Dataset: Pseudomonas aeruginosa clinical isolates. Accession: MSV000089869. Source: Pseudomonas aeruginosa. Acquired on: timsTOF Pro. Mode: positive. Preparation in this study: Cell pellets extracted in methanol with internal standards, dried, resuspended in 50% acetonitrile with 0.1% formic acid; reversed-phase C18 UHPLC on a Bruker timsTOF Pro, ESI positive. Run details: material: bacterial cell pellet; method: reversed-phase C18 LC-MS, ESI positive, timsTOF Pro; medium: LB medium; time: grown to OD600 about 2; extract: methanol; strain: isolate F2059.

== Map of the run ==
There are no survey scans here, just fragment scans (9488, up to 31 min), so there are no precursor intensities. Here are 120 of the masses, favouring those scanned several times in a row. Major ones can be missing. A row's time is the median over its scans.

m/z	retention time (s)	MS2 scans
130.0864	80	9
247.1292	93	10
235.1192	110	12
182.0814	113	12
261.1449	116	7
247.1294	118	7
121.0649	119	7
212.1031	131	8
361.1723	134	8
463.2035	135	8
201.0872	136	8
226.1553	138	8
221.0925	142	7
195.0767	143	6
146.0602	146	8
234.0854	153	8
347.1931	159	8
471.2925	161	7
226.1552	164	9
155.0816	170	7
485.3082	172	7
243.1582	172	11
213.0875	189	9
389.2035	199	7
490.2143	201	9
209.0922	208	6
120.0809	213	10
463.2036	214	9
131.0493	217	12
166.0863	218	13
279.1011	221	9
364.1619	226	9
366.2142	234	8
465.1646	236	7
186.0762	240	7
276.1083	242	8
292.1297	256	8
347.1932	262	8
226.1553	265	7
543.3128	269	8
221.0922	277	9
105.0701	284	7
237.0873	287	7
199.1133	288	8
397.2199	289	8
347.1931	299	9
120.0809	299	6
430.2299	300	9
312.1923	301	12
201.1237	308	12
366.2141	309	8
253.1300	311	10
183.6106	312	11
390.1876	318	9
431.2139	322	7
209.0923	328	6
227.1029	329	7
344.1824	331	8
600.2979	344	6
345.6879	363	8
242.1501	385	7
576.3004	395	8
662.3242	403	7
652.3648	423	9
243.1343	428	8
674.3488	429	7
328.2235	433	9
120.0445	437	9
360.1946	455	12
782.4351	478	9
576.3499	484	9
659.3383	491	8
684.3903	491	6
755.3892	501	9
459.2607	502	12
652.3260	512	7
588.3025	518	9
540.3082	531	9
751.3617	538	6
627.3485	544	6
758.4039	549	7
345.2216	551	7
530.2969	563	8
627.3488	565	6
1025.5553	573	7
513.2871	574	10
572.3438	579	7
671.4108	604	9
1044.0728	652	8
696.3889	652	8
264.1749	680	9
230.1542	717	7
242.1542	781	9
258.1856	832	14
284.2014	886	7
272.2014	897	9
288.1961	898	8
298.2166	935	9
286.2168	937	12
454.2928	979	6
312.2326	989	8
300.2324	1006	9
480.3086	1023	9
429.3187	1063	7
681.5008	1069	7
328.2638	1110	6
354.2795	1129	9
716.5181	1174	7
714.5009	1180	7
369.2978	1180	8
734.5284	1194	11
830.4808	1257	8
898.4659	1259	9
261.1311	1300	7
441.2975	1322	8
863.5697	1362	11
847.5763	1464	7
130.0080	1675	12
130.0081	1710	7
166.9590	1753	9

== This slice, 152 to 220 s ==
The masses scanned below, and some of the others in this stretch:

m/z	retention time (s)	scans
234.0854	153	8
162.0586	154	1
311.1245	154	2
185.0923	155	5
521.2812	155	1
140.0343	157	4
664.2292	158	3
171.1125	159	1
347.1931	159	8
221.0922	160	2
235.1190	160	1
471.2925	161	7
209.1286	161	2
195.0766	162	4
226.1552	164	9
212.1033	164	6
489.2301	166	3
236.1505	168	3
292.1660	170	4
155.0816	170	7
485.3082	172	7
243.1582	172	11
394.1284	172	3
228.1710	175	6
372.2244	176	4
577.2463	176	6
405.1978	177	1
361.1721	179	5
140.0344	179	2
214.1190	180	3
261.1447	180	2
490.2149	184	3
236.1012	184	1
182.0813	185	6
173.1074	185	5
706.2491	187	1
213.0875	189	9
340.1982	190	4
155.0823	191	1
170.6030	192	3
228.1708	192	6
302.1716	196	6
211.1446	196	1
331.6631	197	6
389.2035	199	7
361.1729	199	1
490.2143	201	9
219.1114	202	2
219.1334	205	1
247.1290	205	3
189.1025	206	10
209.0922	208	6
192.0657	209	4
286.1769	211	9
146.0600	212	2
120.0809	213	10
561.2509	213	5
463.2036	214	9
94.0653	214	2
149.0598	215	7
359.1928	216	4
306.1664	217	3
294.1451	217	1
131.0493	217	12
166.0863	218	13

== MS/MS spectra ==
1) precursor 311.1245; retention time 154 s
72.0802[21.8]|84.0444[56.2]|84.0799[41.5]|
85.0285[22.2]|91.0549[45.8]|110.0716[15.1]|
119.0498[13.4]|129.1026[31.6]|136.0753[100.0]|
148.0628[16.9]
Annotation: Likely formula C14H18N2O6 ([M+H]+, ion C14H19N2O6+). Class: Carboxylic acids and derivatives.
Ranked candidates for C14H18N2O6 [M+H]+:
- tyrosylglutamic acid, NC(Cc1ccc(O)cc1)C(=O)NC(CCC(=O)O)C(=O)O, p=0.38
- alpha-Glutamyl-Tyrosine, NC(CCC(=O)O)C(=O)NC(Cc1ccc(O)cc1)C(=O)O, p=0.04
- Glutamyltyrosine, NC(CCC(=O)NC(Cc1ccc(O)cc1)C(=O)O)C(=O)O, p=0.03
- other, p=0.55
Annotated peaks:
- 72.0802 C4H10N+
- 84.0444 C4H6NO+
- 84.0799 C5H10N+
- 85.0285 C4H5O2+
- 91.0549 C7H7+
- 119.0498 C8H7O+
- 129.1026 C6H13N2O+
- 136.0753 C8H10NO+
- 148.0628 C8H8N2O+•

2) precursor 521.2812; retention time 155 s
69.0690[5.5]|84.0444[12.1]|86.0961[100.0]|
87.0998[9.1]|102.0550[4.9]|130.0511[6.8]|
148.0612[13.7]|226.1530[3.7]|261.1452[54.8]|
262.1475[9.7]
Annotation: Composition C22H41N4O10+; not identified further.
Annotated peaks:
- 69.0690 C5H9+
- 84.0444 C4H6NO+
- 86.0961 C5H12N+
- 102.0550 C4H8NO2+
- 148.0612 C5H10NO4+
- 261.1452 C11H21N2O5+

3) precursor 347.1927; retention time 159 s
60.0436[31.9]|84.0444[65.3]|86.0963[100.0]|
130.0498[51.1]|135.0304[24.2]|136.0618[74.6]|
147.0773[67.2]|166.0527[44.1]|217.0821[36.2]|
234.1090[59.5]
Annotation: Likely formula C14H26N4O6 ([M+H]+, ion C14H27N4O6+). Class: Polypeptides.
Annotated peaks:
- 60.0436 C2H6NO+
- 84.0444 C4H6NO+
- 86.0963 C5H12N+
- 130.0498 C5H8NO3+
- 135.0304 C5H3N4O+
- 147.0773 C5H11N2O3+
- 166.0527 C11H6N2+•
- 217.0821 C8H13N2O5+
- 234.1090 C8H16N3O5+

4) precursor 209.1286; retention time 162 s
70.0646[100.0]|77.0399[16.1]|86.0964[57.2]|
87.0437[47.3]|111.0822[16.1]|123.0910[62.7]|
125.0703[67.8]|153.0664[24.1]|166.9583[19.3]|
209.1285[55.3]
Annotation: Composition C11H17N2O2+; not identified further.
Annotated peaks:
- 70.0646 C4H8N+
- 86.0964 C5H12N+
- 87.0437 C4H7O2+
- 123.0910 C7H11N2+ loss of C4H6O2
- 125.0703 C6H9N2O+ loss of C5H8O
- 153.0664 C7H9N2O2+ loss of C4H8
- 209.1285 precursor

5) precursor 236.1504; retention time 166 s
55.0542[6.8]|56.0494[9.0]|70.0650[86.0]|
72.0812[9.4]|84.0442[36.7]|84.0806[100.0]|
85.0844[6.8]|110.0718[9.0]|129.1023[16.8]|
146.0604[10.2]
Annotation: Composition C11H18N5O+; not identified further. Another ion of the same compound would help confirm this.
Annotated peaks:
- 55.0542 C4H7+
- 56.0494 C3H6N+
- 70.0650 C4H8N+
- 72.0812 C4H10N+
- 84.0442 C4H6NO+
- 84.0806 C5H10N+
- 110.0718 C5H8N3+
- 129.1023 C6H13N2O+
- 146.0604 C9H8NO+ loss of C2H10N4

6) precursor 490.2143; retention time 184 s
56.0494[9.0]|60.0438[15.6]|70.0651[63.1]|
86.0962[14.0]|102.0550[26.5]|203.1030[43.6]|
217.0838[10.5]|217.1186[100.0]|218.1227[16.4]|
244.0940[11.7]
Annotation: Likely formula C19H31N5O10 ([M+H]+, ion C19H32N5O10+). Class: Polypeptides.
Annotated peaks:
- 56.0494 C3H6N+
- 60.0438 C2H6NO+
- 70.0651 C4H8N+
- 86.0962 C5H12N+
- 102.0550 C4H8NO2+
- 203.1030 C8H15N2O4+
- 217.0838 C11H11N3O2+•
- 217.1186 C9H17N2O4+
- 244.0940 C9H14N3O5+

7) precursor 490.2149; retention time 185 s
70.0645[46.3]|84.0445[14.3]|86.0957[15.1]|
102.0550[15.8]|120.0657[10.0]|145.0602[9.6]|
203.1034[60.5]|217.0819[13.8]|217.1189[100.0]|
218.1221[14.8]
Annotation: Likely formula C19H31N5O10 ([M+H]+, ion C19H32N5O10+). Class: Polypeptides.
Annotated peaks:
- 70.0645 C4H8N+
- 84.0445 C4H6NO+
- 86.0957 C5H12N+
- 102.0550 C4H8NO2+
- 120.0657 C4H10NO3+
- 145.0602 C5H9N2O3+
- 203.1034 C8H15N2O4+
- 217.0819 C8H13N2O5+
- 217.1189 C9H17N2O4+

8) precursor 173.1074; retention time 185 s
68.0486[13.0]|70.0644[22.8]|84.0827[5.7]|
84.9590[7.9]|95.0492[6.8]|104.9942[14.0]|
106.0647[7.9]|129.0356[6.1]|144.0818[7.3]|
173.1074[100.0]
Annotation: Composition C11H13N2+; not identified further.
Annotated peaks:
- 68.0486 C4H6N+
- 70.0644 C4H8N+
- 106.0647 C7H8N+ loss of C4H5N
- 144.0818 C10H10N+ loss of CH3N
- 173.1074 precursor

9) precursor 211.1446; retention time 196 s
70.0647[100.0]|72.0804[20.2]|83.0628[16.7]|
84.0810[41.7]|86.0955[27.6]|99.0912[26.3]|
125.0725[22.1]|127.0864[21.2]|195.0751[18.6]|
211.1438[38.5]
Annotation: Composition C11H19N2O2+; not identified further.
Annotated peaks:
- 70.0647 C4H8N+
- 72.0804 C4H10N+
- 84.0810 C5H10N+
- 99.0912 C5H11N2+
- 127.0864 C6H11N2O+ loss of C5H8O
- 211.1438 precursor

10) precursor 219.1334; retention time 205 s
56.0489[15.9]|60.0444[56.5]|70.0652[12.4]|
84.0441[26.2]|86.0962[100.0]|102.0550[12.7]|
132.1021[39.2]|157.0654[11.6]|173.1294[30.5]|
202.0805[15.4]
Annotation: Likely formula C9H18N2O4 ([M+H]+, ion C9H19N2O4+). Class: Carboxylic acids and derivatives.
Annotated peaks:
- 56.0489 C3H6N+
- 60.0444 C2H6NO+
- 70.0652 C4H8N+
- 84.0441 C4H6NO+
- 86.0962 C5H12N+
- 102.0550 C4H8NO2+
- 132.1021 C6H14NO2+ loss of C3H5NO2
- 173.1294 C8H17N2O2+ loss of CH2O2

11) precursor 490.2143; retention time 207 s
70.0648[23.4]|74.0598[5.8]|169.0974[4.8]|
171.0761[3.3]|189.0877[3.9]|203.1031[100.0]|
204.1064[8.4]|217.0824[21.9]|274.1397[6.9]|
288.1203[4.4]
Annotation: Likely formula C19H31N5O10 ([M+H]+, ion C19H32N5O10+). Class: Polypeptides.
Annotated peaks:
- 70.0648 C4H8N+
- 74.0598 C3H8NO+
- 169.0974 C8H13N2O2+
- 203.1031 C8H15N2O4+
- 217.0824 C8H13N2O5+
- 274.1397 C11H20N3O5+
- 288.1203 C11H18N3O6+

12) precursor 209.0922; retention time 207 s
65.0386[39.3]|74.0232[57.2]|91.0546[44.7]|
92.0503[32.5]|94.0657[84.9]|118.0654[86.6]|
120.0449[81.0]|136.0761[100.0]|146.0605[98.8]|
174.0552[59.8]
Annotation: Formula C10H12N2O3, ion [M+H]+. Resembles Kynurenine (Nc1ccccc1C(=O)CC(N)C(=O)O) but not peak for peak; possibly an isomer.
Annotated peaks:
- 65.0386 C5H5+
- 74.0232 C2H4NO2+
- 91.0546 C7H7+
- 92.0503 C6H6N+
- 94.0657 C6H8N+
- 118.0654 C8H8N+ loss of C2H5NO3
- 120.0449 C7H6NO+ loss of C3H7NO2
- 136.0761 C8H10NO+ loss of C2H3NO2
- 146.0605 C9H8NO+ loss of CH5NO2
- 174.0552 C10H8NO2+ loss of H2O + NH3

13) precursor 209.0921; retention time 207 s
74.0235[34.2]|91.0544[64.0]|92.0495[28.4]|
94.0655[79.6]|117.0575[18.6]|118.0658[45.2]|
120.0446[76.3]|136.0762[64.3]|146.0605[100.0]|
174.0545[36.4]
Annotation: Level 2: Kynurenine | C10H12N2O3 | [M+H]+ | Nc1ccccc1C(=O)CC(N)C(=O)O Isomers are not excluded.
Annotated peaks:
- 74.0235 C2H4NO2+
- 91.0544 C7H7+
- 92.0495 C6H6N+ (*c1ccccc1N)
- 94.0655 C6H8N+ (*c1ccccc1N)
- 117.0575 C8H7N+•
- 118.0658 C8H8N+ loss of C2H5NO3
- 120.0446 C7H6NO+ (*C(=O)c1ccccc1N)
- 136.0762 C8H10NO+ (*CC(=O)c1ccccc1N)
- 146.0605 C9H8NO+ loss of CH5NO2
- 174.0545 C10H8NO2+ loss of H2O + NH3

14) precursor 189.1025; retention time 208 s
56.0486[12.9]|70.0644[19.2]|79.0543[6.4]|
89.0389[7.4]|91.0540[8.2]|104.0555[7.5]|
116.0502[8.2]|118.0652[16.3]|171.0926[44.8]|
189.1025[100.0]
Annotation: Likely formula C11H12N2O ([M+H]+, ion C11H13N2O+).
Annotated peaks:
- 56.0486 C3H6N+
- 70.0644 C4H8N+
- 79.0543 C6H7+
- 89.0389 C7H5+
- 91.0540 C7H7+ loss of C4H6N2O
- 116.0502 C8H6N+ loss of C3H7NO
- 118.0652 C8H8N+ loss of C3H5NO
- 171.0926 C11H11N2+ loss of H2O
- 189.1025 precursor

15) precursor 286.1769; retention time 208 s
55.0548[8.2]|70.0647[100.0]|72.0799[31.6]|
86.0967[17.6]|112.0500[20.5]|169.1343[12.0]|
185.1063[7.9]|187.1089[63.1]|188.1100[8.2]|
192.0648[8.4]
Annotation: Likely formula C13H23N3O4 ([M+H]+, ion C13H24N3O4+). Class: Carboxylic acids and derivatives.
Ranked candidates for C13H23N3O4 [M+H]+:
- Pro-Val-Ala, CC(NC(=O)C(NC(=O)C1CCCN1)C(C)C)C(=O)O, p=0.06
- COC(=O)CNC(=O)C1CCCN1C(=O)C(N)C(C)C (in silico), p=0.05
- Val-Pro-Ala, CC(NC(=O)C1CCCN1C(=O)C(N)C(C)C)C(=O)O, p=0.05
- other, p=0.84
Annotated peaks:
- 55.0548 C4H7+
- 70.0647 C4H8N+
- 72.0799 C4H10N+
- 86.0967 C5H12N+
- 112.0500 C4H6N3O+
- 169.1343 C9H17N2O+
- 187.1089 C8H15N2O3+ loss of C5H9NO

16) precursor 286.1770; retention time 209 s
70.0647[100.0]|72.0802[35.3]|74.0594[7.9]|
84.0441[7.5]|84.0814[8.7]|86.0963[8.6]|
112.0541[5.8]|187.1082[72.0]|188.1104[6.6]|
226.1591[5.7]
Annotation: Likely formula C13H23N3O4 ([M+H]+, ion C13H24N3O4+). Class: Carboxylic acids and derivatives.
Ranked candidates for C13H23N3O4 [M+H]+:
- Val-Pro-Ala, CC(NC(=O)C1CCCN1C(=O)C(N)C(C)C)C(=O)O, p=0.07
- COC(=O)CNC(=O)C1CCCN1C(=O)C(N)C(C)C (in silico), p=0.05
- Pro-Val-Ala, CC(NC(=O)C(NC(=O)C1CCCN1)C(C)C)C(=O)O, p=0.05
- other, p=0.83
Annotated peaks:
- 70.0647 C4H8N+
- 72.0802 C4H10N+
- 74.0594 C3H8NO+
- 84.0441 C4H6NO+
- 84.0814 C5H10N+
- 86.0963 C5H12N+
- 187.1082 C8H15N2O3+ loss of C5H9NO

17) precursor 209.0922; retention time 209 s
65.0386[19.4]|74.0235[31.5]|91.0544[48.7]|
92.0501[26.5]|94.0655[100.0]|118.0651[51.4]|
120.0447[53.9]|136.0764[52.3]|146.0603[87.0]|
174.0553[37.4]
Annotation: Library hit: Kynurenine; C10H12N2O3; [M+H]+; Nc1ccccc1C(=O)CC(N)C(=O)O. Class: Organooxygen compounds.
Annotated peaks:
- 65.0386 C5H5+
- 74.0235 C2H4NO2+
- 91.0544 C7H7+
- 92.0501 C6H6N+ (*c1ccccc1N)
- 94.0655 C6H8N+ (*c1ccccc1N)
- 118.0651 C8H8N+ loss of C2H5NO3
- 120.0447 C7H6NO+ (*C(=O)c1ccccc1N)
- 136.0764 C8H10NO+ (*CC(=O)c1ccccc1N)
- 146.0603 C9H8NO+ loss of CH5NO2
- 174.0553 C10H8NO2+ loss of H2O + NH3

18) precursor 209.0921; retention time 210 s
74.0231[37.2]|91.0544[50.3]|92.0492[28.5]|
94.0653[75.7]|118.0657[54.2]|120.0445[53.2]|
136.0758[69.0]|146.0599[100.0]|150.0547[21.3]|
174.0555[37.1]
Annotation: Level 2: Kynurenine | C10H12N2O3 | [M+H]+ | Nc1ccccc1C(=O)CC(N)C(=O)O. Class: Organooxygen compounds.
Annotated peaks:
- 74.0231 C2H4NO2+
- 91.0544 C7H7+
- 92.0492 C6H6N+ (*c1ccccc1N)
- 94.0653 C6H8N+ (*c1ccccc1N)
- 118.0657 C8H8N+ loss of C2H5NO3
- 120.0445 C7H6NO+ (*C(=O)c1ccccc1N)
- 136.0758 C8H10NO+ (*CC(=O)c1ccccc1N)
- 146.0599 C9H8NO+ loss of CH5NO2
- 150.0547 C8H8NO2+ loss of C2H5NO
- 174.0555 C10H8NO2+ loss of H2O + NH3

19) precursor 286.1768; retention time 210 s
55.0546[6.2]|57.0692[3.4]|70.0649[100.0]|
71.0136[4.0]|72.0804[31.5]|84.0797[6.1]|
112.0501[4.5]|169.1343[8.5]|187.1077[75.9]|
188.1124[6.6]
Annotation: Likely formula C13H23N3O4 ([M+H]+, ion C13H24N3O4+).
Annotated peaks:
- 55.0546 C4H7+
- 70.0649 C4H8N+
- 72.0804 C4H10N+
- 112.0501 C4H6N3O+
- 169.1343 C9H17N2O+
- 187.1077 C8H15N2O3+ loss of C5H9NO

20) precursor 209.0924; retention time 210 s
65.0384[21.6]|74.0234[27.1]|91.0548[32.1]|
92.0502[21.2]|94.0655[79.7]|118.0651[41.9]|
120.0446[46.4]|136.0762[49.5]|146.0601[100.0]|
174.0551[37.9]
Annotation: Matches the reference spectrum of Kynurenine. Formula C10H12N2O3, ion [M+H]+, structure Nc1ccccc1C(=O)CC(N)C(=O)O. Compound class: Organic oxygen compounds / Organooxygen compounds.
Annotated peaks:
- 74.0234 C2H4NO2+
- 91.0548 C7H7+
- 92.0502 C6H6N+ (*c1ccccc1N)
- 94.0655 C6H8N+ (*c1ccccc1N)
- 118.0651 C8H8N+ loss of C2H5NO3
- 120.0446 C7H6NO+ (*C(=O)c1ccccc1N)
- 136.0762 C8H10NO+ (*CC(=O)c1ccccc1N)
- 146.0601 C9H8NO+ loss of CH5NO2
- 174.0551 C10H8NO2+ loss of H2O + NH3

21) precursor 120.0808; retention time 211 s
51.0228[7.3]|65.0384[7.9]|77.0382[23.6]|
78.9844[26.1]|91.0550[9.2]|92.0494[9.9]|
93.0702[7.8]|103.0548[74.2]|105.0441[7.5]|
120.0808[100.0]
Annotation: Composition C8H10N+; not identified further. May be an in-source fragment.
Annotated peaks:
- 51.0228 C4H3+ loss of C4H7N
- 65.0384 C5H5+ loss of C3H5N
- 77.0382 C6H5+ loss of C2H5N
- 91.0550 C7H7+ loss of CH3N
- 92.0494 C6H6N+ loss of C2H4
- 93.0702 C7H9+ loss of HCN
- 103.0548 C8H7+ loss of NH3
- 120.0808 precursor

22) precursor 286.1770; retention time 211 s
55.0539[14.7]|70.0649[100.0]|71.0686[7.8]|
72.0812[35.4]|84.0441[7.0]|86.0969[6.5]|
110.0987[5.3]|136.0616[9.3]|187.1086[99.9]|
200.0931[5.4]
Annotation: Likely formula C13H23N3O4 ([M+H]+, ion C13H24N3O4+). Class: Carboxylic acids and derivatives.
Ranked candidates for C13H23N3O4 [M+H]+:
- Val-Pro-Ala, CC(NC(=O)C1CCCN1C(=O)C(N)C(C)C)C(=O)O, p=0.05
- COC(=O)CNC(=O)C1CCCN1C(=O)C(N)C(C)C (in silico), p=0.05
- other, p=0.90
Annotated peaks:
- 55.0539 C4H7+
- 70.0649 C4H8N+
- 72.0812 C4H10N+
- 84.0441 C4H6NO+
- 86.0969 C5H12N+
- 136.0616 C4H10NO4+
- 187.1086 C8H15N2O3+ loss of C5H9NO

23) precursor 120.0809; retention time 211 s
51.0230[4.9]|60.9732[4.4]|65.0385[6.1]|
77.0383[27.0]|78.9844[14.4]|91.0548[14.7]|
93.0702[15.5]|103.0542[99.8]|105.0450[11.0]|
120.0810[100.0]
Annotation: Composition C8H10N+; not identified further. May be an in-source fragment.
Annotated peaks:
- 51.0230 C4H3+ loss of C4H7N
- 65.0385 C5H5+ loss of C3H5N
- 77.0383 C6H5+ loss of C2H5N
- 91.0548 C7H7+ loss of CH3N
- 93.0702 C7H9+ loss of HCN
- 103.0542 C8H7+ loss of NH3
- 120.0810 precursor

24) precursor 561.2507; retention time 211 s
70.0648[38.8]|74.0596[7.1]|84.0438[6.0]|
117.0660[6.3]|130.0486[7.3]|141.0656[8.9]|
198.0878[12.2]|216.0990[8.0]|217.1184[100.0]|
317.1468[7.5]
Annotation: Likely formula C22H36N6O11 ([M+H]+, ion C22H37N6O11+). Class: Polypeptides.
Annotated peaks:
- 70.0648 C4H8N+
- 74.0596 C3H8NO+
- 84.0438 C4H6NO+
- 117.0660 C4H9N2O2+
- 141.0656 C6H9N2O2+
- 198.0878 C8H12N3O3+
- 216.0990 C8H14N3O4+
- 217.1184 C9H17N2O4+
- 317.1468 C12H21N4O6+

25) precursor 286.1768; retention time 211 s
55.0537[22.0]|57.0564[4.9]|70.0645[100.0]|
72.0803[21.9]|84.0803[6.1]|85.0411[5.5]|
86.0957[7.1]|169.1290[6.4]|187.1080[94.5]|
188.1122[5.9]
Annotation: Likely formula C13H23N3O4 ([M+H]+, ion C13H24N3O4+).
Annotated peaks:
- 55.0537 C4H7+
- 70.0645 C4H8N+
- 72.0803 C4H10N+
- 84.0803 C5H10N+
- 86.0957 C5H12N+
- 187.1080 C8H15N2O3+ loss of C5H9NO

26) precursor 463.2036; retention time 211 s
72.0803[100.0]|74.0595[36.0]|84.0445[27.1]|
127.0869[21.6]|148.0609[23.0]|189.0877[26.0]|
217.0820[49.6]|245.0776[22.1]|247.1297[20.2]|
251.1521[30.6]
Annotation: Likely formula C18H30N4O10 ([M+H]+, ion C18H31N4O10+). Class: Polypeptides.
Annotated peaks:
- 72.0803 C4H10N+
- 74.0595 C3H8NO+
- 84.0445 C4H6NO+
- 127.0869 C6H11N2O+
- 148.0609 C5H10NO4+
- 189.0877 C7H13N2O4+
- 217.0820 C8H13N2O5+
- 245.0776 C9H13N2O6+
- 247.1297 C10H19N2O5+
- 251.1521 C14H21NO3+•

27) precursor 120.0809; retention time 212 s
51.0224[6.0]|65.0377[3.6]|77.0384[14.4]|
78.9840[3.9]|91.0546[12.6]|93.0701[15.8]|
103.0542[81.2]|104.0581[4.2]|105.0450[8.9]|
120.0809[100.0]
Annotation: Composition C8H10N+; not identified further. May be an in-source fragment.
Annotated peaks:
- 51.0224 C4H3+ loss of C4H7N
- 65.0377 C5H5+ loss of C3H5N
- 77.0384 C6H5+ loss of C2H5N
- 91.0546 C7H7+ loss of CH3N
- 93.0701 C7H9+ loss of HCN
- 103.0542 C8H7+ loss of NH3
- 120.0809 precursor

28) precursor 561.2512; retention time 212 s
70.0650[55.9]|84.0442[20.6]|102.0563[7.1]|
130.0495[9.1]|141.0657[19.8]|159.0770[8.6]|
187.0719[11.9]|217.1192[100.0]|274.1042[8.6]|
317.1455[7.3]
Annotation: Likely formula C22H36N6O11 ([M+H]+, ion C22H37N6O11+).
Annotated peaks:
- 70.0650 C4H8N+
- 84.0442 C4H6NO+
- 130.0495 C5H8NO3+
- 141.0657 C6H9N2O2+
- 159.0770 C6H11N2O3+
- 274.1042 C10H16N3O6+

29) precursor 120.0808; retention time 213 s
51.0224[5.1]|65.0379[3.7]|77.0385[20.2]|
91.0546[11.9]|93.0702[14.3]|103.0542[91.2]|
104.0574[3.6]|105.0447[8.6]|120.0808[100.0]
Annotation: Composition C8H10N+; not identified further. May be an in-source fragment.
Annotated peaks:
- 51.0224 C4H3+ loss of C4H7N
- 65.0379 C5H5+ loss of C3H5N
- 77.0385 C6H5+ loss of C2H5N
- 91.0546 C7H7+ loss of CH3N
- 93.0702 C7H9+ loss of HCN
- 103.0542 C8H7+ loss of NH3
- 120.0808 precursor

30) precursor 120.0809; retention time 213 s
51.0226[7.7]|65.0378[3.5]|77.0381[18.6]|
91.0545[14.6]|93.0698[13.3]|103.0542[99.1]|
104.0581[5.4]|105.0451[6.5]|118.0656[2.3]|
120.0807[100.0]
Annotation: Composition C8H10N+; not identified further. May be an in-source fragment.
Annotated peaks:
- 51.0226 C4H3+ loss of C4H7N
- 77.0381 C6H5+ loss of C2H5N
- 91.0545 C7H7+ loss of CH3N
- 93.0698 C7H9+ loss of HCN
- 103.0542 C8H7+ loss of NH3
- 120.0807 precursor

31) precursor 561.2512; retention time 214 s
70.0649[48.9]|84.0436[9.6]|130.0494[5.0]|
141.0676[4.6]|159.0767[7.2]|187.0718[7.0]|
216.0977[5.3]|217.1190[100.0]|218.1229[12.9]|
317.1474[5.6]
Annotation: Likely formula C22H36N6O11 ([M+H]+, ion C22H37N6O11+). Class: Polypeptides.
Annotated peaks:
- 70.0649 C4H8N+
- 84.0436 C4H6NO+
- 130.0494 C5H8NO3+
- 159.0767 C6H11N2O3+
- 187.0718 C7H11N2O4+
- 216.0977 C8H14N3O4+

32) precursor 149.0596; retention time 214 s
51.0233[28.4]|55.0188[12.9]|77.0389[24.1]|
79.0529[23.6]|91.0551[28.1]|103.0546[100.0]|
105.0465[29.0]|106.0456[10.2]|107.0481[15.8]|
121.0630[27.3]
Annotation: Likely formula C9H8O2 ([M+H]+, ion C9H9O2+).
Annotated peaks:
- 51.0233 C4H3+ loss of C5H6O2
- 55.0188 C3H3O+ loss of C6H6O
- 77.0389 C6H5+ loss of C3H4O2
- 91.0551 C7H7+ loss of C2H2O2
- 103.0546 C8H7+ loss of CH2O2

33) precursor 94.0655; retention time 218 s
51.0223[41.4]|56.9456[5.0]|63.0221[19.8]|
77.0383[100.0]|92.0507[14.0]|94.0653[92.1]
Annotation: Composition C6H8N+; not identified further.
Annotated peaks:
- 51.0223 C4H3+ loss of C2H5N
- 63.0221 C5H3+ loss of CH5N
- 77.0383 C6H5+ loss of NH3
- 94.0653 precursor

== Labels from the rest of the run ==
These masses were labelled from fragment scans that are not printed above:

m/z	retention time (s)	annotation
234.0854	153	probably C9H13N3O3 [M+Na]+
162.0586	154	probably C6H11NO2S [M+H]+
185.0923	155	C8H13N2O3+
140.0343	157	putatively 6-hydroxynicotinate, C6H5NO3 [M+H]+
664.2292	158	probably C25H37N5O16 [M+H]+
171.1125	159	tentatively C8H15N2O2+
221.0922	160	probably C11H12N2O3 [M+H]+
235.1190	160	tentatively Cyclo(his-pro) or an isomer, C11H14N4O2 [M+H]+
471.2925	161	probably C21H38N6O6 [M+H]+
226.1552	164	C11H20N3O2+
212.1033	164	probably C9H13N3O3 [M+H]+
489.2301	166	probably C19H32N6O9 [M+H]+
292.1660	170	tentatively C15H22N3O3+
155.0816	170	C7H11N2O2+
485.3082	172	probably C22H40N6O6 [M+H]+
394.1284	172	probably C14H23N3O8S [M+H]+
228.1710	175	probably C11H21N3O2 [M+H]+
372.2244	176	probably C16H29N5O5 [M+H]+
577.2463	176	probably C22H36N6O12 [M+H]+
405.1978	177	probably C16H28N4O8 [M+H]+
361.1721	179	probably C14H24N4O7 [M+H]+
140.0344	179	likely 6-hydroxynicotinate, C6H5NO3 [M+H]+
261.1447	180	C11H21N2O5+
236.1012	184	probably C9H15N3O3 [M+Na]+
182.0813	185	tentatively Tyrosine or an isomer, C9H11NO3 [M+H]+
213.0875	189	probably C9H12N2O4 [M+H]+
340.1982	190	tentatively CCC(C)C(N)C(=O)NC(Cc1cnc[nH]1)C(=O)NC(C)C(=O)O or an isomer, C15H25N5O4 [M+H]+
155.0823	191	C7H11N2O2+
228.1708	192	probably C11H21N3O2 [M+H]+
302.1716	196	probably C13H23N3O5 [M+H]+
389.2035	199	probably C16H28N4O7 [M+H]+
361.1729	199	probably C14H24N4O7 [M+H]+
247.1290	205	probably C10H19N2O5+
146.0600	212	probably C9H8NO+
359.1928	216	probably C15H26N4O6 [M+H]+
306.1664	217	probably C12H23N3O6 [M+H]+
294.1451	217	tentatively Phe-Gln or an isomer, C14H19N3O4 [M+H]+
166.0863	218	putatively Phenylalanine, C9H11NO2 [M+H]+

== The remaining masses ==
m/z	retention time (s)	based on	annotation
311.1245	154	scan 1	probably C14H18N2O6 [M+H]+
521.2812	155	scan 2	C22H41N4O10+
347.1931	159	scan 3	probably C14H26N4O6 [M+H]+
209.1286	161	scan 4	C11H17N2O2+
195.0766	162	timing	probably [M+H-NH3]+ of the molecule that gives 212.1033 (C9H13N3O3)
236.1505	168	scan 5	probably C11H18N5O+
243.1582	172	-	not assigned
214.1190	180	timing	probably [M+H]+ of the molecule that gives 236.1012 (C9H15N3O3)
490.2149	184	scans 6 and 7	probably C19H31N5O10 [M+H]+
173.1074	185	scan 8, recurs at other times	C11H13N2+ (perhaps background, or a peak's tail)
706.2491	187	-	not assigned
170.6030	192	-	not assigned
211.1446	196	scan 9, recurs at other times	C11H19N2O2+ (perhaps background, or a peak's tail)
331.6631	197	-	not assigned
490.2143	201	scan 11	probably C19H31N5O10 [M+H]+
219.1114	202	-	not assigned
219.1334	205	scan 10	probably C9H18N2O4 [M+H]+
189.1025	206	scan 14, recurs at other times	probably C11H12N2O [M+H]+ (perhaps background, or a peak's tail)
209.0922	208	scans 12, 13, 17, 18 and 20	putatively Kynurenine, C10H12N2O3 [M+H]+
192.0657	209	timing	probably [M+H-NH3]+ of the molecule that gives 209.0922 (putatively Kynurenine)
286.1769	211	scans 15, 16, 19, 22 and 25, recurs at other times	probably C13H23N3O4 [M+H]+ (perhaps background, or a peak's tail)
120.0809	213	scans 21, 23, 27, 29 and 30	C8H10N+
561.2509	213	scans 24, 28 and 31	probably C22H36N6O11 [M+H]+
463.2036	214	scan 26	probably C18H30N4O10 [M+H]+
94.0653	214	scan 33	C6H8N+
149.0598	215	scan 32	probably C9H8O2 [M+H]+
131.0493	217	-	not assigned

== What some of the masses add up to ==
- At 164 s, 2 masses probably come from one molecule, C9H13N3O3: 212.1033 [M+H]+ and 195.0766 [M+H-NH3]+.
- At 184 s, 2 masses probably come from one molecule, C9H15N3O3: 236.1012 [M+Na]+ and 214.1190 [M+H]+.
- At 208 s, 2 masses probably come from one molecule, putatively Kynurenine (C10H12N2O3): 209.0922 [M+H]+ and 192.0657 [M+H-NH3]+.